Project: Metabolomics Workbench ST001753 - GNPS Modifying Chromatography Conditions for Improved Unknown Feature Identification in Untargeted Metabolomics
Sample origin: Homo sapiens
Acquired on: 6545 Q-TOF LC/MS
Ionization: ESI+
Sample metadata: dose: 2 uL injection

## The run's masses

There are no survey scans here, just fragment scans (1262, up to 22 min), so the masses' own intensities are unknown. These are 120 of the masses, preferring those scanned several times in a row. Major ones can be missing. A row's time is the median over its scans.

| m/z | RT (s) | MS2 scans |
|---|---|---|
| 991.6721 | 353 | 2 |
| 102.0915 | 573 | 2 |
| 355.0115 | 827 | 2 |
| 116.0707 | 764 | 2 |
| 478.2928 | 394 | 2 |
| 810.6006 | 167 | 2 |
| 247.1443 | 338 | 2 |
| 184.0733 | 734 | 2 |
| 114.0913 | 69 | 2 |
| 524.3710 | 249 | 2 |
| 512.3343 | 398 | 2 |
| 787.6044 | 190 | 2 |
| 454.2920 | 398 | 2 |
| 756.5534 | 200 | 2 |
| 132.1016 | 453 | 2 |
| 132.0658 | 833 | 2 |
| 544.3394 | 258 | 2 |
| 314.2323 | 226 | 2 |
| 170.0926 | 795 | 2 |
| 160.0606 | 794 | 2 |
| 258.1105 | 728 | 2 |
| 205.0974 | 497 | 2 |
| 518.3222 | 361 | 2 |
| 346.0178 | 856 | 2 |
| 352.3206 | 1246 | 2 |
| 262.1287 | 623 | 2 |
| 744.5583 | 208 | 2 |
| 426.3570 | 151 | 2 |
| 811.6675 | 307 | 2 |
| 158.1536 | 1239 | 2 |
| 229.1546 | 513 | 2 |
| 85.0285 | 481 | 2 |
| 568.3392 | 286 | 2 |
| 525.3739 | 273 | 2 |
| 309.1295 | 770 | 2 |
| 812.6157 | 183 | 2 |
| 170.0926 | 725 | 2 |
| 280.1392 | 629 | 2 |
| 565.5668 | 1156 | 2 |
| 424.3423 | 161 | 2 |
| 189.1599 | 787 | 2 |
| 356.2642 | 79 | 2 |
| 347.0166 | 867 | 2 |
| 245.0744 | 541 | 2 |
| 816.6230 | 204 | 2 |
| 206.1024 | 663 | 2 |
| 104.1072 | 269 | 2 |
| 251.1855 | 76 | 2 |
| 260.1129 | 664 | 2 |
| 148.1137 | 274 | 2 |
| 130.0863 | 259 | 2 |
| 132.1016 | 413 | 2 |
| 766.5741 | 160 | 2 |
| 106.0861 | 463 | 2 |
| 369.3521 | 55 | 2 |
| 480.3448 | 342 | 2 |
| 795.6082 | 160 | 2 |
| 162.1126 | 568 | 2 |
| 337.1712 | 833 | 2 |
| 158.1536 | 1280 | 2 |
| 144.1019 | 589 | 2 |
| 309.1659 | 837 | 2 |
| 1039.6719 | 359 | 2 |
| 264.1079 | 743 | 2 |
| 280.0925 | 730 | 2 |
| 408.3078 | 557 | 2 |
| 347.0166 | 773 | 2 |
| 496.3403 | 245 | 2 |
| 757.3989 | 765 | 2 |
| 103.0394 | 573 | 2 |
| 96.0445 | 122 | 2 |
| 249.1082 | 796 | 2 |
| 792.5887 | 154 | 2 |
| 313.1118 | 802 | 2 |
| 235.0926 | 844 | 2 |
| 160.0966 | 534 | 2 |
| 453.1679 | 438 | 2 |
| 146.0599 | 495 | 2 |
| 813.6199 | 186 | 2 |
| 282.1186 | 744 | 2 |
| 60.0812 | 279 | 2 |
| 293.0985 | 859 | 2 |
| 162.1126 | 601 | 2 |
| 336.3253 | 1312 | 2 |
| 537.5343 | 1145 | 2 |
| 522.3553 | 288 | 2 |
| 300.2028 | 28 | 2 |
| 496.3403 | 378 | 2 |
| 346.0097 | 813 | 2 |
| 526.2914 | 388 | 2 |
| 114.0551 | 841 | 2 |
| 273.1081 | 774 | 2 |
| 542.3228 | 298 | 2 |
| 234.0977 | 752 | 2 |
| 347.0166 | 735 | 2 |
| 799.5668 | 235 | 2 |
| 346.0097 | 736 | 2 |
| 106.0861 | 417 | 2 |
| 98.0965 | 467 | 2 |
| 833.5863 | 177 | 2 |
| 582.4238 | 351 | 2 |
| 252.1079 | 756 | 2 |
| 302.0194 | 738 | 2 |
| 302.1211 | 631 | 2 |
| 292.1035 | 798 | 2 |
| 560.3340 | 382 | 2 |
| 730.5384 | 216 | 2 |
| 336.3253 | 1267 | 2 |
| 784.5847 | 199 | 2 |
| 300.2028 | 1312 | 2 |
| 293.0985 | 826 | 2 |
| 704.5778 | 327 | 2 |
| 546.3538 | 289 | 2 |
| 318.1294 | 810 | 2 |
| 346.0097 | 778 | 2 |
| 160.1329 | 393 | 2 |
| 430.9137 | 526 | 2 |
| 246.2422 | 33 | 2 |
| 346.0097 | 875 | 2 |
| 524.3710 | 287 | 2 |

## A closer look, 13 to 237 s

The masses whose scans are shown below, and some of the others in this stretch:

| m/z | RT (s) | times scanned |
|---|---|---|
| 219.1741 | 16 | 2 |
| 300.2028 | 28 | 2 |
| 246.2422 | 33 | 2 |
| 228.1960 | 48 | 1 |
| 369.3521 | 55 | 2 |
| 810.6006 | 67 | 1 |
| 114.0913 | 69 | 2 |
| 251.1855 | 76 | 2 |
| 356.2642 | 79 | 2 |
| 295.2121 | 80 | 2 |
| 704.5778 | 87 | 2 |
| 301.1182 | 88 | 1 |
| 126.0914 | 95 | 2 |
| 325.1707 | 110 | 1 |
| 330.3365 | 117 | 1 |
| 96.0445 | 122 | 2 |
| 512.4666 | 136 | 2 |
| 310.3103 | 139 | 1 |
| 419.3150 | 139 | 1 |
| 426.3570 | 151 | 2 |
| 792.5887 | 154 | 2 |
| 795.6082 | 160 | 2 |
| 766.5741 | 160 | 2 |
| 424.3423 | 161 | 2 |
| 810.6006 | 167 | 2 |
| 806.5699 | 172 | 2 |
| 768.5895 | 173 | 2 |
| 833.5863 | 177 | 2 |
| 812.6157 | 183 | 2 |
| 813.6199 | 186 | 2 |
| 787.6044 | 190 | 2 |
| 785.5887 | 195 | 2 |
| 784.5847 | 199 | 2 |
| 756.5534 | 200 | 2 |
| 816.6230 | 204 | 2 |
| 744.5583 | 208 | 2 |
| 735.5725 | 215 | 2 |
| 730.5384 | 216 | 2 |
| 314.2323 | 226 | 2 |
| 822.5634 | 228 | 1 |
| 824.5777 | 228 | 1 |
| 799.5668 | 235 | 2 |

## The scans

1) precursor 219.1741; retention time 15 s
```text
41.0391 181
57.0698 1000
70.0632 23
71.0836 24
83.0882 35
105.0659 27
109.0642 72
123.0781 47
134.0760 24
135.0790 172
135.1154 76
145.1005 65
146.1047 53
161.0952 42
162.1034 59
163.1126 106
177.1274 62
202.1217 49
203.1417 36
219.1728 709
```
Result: Best ion formula, uncertain: C15H23O+. This spectrum alone may not be enough to confirm it. (p = 0.82).
Fragment ions:
  m/z 41.0391 C3H5+
  m/z 57.0698 C4H9+
  m/z 109.0642 C7H9O+
  m/z 145.1005 C11H13+
  m/z 161.0952 C11H13O+
  m/z 163.1126 C11H15O+
  m/z 177.1274 C12H17O+
  m/z 219.1728 precursor
Ranked candidates for C15H22O [M+H]+:
  3,5-Di-tert-butylbenzaldehyde, CC(C)(C)c1cc(C=O)cc(C(C)(C)C)c1 (0.36)
  none of these (0.64)

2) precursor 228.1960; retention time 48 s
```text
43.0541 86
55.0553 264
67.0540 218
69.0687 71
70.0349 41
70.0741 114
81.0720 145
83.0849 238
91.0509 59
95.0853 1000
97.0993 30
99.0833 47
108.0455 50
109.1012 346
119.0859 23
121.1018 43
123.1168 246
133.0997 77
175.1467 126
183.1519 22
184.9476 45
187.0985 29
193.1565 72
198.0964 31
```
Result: Best ion formula, uncertain: C13H26NO2+. This spectrum alone may not be enough to confirm it. (p = 0.80).
Fragment ions:
  m/z 43.0541 C3H7+
  m/z 67.0540 C5H7+
  m/z 83.0849 C6H11+
  m/z 95.0853 C7H11+
  m/z 109.1012 C8H13+
  m/z 121.1018 C9H13+
  m/z 123.1168 C9H15+

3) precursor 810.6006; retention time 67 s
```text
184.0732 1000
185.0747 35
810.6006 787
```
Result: C46H85NO8P+; most likely C46H84NO8P as [M+H]+. No structure assigned. (p = 0.93). Likely class: Glycerophospholipids.
Fragment ions:
  m/z 184.0732 C5H15NO4P+
  m/z 810.6006 precursor

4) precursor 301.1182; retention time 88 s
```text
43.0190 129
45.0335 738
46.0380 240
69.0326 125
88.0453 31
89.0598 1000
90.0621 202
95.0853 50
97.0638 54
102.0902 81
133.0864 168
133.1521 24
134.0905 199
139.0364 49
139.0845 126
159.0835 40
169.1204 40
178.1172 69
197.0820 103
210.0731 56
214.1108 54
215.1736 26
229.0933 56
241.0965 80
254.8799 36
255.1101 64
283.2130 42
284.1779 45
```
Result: C16H17N2O4+; most likely C16H16N2O4 as [M+H]+. No structure assigned. (p = 0.76).
Fragment ions:
  m/z 45.0335 C2H5O+
  m/z 69.0326 C4H5O+
  m/z 95.0853 C7H11+
  m/z 97.0638 C6H9O+
  m/z 241.0965 C14H13N2O2+

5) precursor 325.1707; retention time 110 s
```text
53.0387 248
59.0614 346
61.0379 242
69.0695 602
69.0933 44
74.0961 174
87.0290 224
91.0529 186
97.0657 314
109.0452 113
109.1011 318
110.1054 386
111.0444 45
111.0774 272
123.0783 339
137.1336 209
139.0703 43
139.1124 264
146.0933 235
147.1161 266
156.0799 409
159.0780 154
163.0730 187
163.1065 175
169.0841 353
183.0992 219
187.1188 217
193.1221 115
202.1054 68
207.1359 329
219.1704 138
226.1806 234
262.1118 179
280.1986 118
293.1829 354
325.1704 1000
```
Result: Small ions: 156.0799 C11H10N+, 147.1161 C11H15+, 111.0444 C6H7O2+, 109.1011 C8H13+, 74.0961 C4H12N+, 69.0695 C5H9+, 53.0387 C4H5+. No confident formula. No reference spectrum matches.

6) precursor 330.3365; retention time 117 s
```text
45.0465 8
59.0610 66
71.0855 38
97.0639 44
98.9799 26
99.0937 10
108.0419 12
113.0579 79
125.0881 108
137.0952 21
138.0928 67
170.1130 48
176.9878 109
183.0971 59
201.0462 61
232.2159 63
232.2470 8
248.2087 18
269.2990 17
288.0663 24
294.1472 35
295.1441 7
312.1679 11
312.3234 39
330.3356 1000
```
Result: Best ion formula, uncertain: C20H44NO2+.

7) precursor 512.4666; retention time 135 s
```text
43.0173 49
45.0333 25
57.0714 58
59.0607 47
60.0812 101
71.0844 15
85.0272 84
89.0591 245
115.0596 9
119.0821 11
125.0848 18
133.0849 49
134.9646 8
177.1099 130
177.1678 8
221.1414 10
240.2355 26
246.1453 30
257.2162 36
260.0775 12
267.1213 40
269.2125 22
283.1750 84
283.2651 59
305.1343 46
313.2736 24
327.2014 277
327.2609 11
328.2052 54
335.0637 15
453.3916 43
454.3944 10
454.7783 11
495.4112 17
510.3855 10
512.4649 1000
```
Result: Best ion formula, uncertain: C31H62NO4+.

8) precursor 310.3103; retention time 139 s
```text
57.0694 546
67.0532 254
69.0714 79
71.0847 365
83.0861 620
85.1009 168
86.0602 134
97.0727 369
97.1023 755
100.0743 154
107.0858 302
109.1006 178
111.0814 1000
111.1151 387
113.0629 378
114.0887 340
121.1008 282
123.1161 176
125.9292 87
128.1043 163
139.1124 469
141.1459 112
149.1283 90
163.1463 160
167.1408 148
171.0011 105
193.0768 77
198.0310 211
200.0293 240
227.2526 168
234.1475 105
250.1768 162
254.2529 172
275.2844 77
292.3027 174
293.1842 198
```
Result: Tentatively the lipid FA 20:1 amide (C20H39NO, [M+H]+).

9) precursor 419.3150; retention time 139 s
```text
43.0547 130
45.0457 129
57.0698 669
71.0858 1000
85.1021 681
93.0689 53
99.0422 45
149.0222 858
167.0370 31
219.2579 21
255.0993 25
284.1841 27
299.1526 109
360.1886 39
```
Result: Best ion formula, uncertain: C26H43O4+. This spectrum alone may not be enough to confirm it. (p = 0.67).
Fragment ions:
  m/z 43.0547 C3H7+
  m/z 57.0698 C4H9+
  m/z 71.0858 C5H11+
  m/z 85.1021 C6H13+
  m/z 93.0689 C7H9+

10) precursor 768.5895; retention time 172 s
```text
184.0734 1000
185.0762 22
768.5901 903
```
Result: Composition C44H83NO7P+; not identified further. (p = 0.99). Likely class: Glycerophospholipids.
Fragment ions:
  m/z 184.0734 C5H15NO4P+
  m/z 768.5901 precursor

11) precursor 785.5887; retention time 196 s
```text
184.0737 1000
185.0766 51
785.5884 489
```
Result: Probably PC 36:3, C44H82NO8P, as [M+H]+. What was isolated is the M+1 isotope of that ion. (p = 0.85)

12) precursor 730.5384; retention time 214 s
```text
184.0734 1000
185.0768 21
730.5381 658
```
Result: C40H77NO8P+; most likely C40H76NO8P as [M+H]+. No structure assigned. (p = 0.94).
Fragment ions:
  m/z 184.0734 C5H15NO4P+
  m/z 730.5381 precursor

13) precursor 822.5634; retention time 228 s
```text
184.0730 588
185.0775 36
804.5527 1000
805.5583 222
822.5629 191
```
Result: Probably PC 38:6;O, C46H80NO9P, as [M+H]+. (p = 0.81).
Fragment ions:
  m/z 184.0730 C5H15NO4P+
  m/z 804.5527 C46H79NO8P+
  m/z 822.5629 precursor

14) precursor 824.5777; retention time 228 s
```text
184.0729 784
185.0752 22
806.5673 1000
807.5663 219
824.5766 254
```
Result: Probably PC 38:5;O, C46H82NO9P, as [M+H]+. (p = 0.88).
Fragment ions:
  m/z 184.0729 C5H15NO4P+
  m/z 806.5673 C46H81NO8P+
  m/z 824.5766 precursor

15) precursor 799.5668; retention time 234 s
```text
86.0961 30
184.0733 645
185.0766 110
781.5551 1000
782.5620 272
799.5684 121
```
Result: Composition C44H81NO9P+; not identified further. What was isolated is the M+1 isotope of that ion.

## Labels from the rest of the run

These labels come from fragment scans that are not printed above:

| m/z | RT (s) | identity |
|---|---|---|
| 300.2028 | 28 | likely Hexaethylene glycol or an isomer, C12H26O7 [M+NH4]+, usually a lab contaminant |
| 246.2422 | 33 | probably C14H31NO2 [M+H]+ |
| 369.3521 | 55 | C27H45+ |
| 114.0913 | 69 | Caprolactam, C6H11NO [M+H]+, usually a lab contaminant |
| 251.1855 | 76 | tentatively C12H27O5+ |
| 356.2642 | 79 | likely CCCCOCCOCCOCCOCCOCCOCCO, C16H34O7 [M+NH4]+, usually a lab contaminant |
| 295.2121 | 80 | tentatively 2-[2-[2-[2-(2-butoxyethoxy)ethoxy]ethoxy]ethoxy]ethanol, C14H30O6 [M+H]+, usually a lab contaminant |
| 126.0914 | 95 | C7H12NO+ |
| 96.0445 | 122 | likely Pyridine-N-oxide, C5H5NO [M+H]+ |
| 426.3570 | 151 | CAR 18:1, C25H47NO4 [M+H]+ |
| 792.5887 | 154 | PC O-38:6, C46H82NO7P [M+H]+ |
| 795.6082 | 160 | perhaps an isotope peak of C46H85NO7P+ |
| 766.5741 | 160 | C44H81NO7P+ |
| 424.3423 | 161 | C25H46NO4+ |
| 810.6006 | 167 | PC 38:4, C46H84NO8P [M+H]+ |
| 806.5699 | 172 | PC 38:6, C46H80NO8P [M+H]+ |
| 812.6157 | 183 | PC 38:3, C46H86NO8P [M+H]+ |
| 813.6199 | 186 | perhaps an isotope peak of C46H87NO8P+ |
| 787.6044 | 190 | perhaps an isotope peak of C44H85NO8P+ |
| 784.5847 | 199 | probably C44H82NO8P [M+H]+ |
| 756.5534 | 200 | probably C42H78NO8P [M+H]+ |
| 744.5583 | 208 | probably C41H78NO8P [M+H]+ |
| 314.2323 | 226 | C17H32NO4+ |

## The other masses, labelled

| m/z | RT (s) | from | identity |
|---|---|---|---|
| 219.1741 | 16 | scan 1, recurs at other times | tentatively C15H23O+ (perhaps background, or a peak's tail) |
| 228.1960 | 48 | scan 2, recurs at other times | tentatively C13H26NO2+ (perhaps background, or a peak's tail) |
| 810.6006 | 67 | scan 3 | probably C46H84NO8P [M+H]+ |
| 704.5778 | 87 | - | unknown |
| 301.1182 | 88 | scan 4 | probably C16H16N2O4 [M+H]+ |
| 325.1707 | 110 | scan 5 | unknown |
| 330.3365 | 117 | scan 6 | tentatively C20H44NO2+ |
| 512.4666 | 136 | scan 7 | tentatively C31H62NO4+ |
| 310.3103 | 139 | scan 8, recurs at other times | tentatively FA 20:1 amide, C20H39NO [M+H]+ (perhaps background, or a peak's tail) |
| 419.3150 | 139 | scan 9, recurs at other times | tentatively C26H43O4+ (perhaps background, or a peak's tail) |
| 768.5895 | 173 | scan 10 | C44H83NO7P+ |
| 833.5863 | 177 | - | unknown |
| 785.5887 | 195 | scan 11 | perhaps an isotope peak of C44H83NO8P+ |
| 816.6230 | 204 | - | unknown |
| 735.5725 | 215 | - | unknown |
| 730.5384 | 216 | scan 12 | probably C40H76NO8P [M+H]+ |
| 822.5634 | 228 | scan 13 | likely PC 38:6;O, C46H80NO9P [M+H]+ |
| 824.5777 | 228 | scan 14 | likely PC 38:5;O, C46H82NO9P [M+H]+ |
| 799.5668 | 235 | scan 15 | perhaps an isotope peak of C44H81NO9P+ |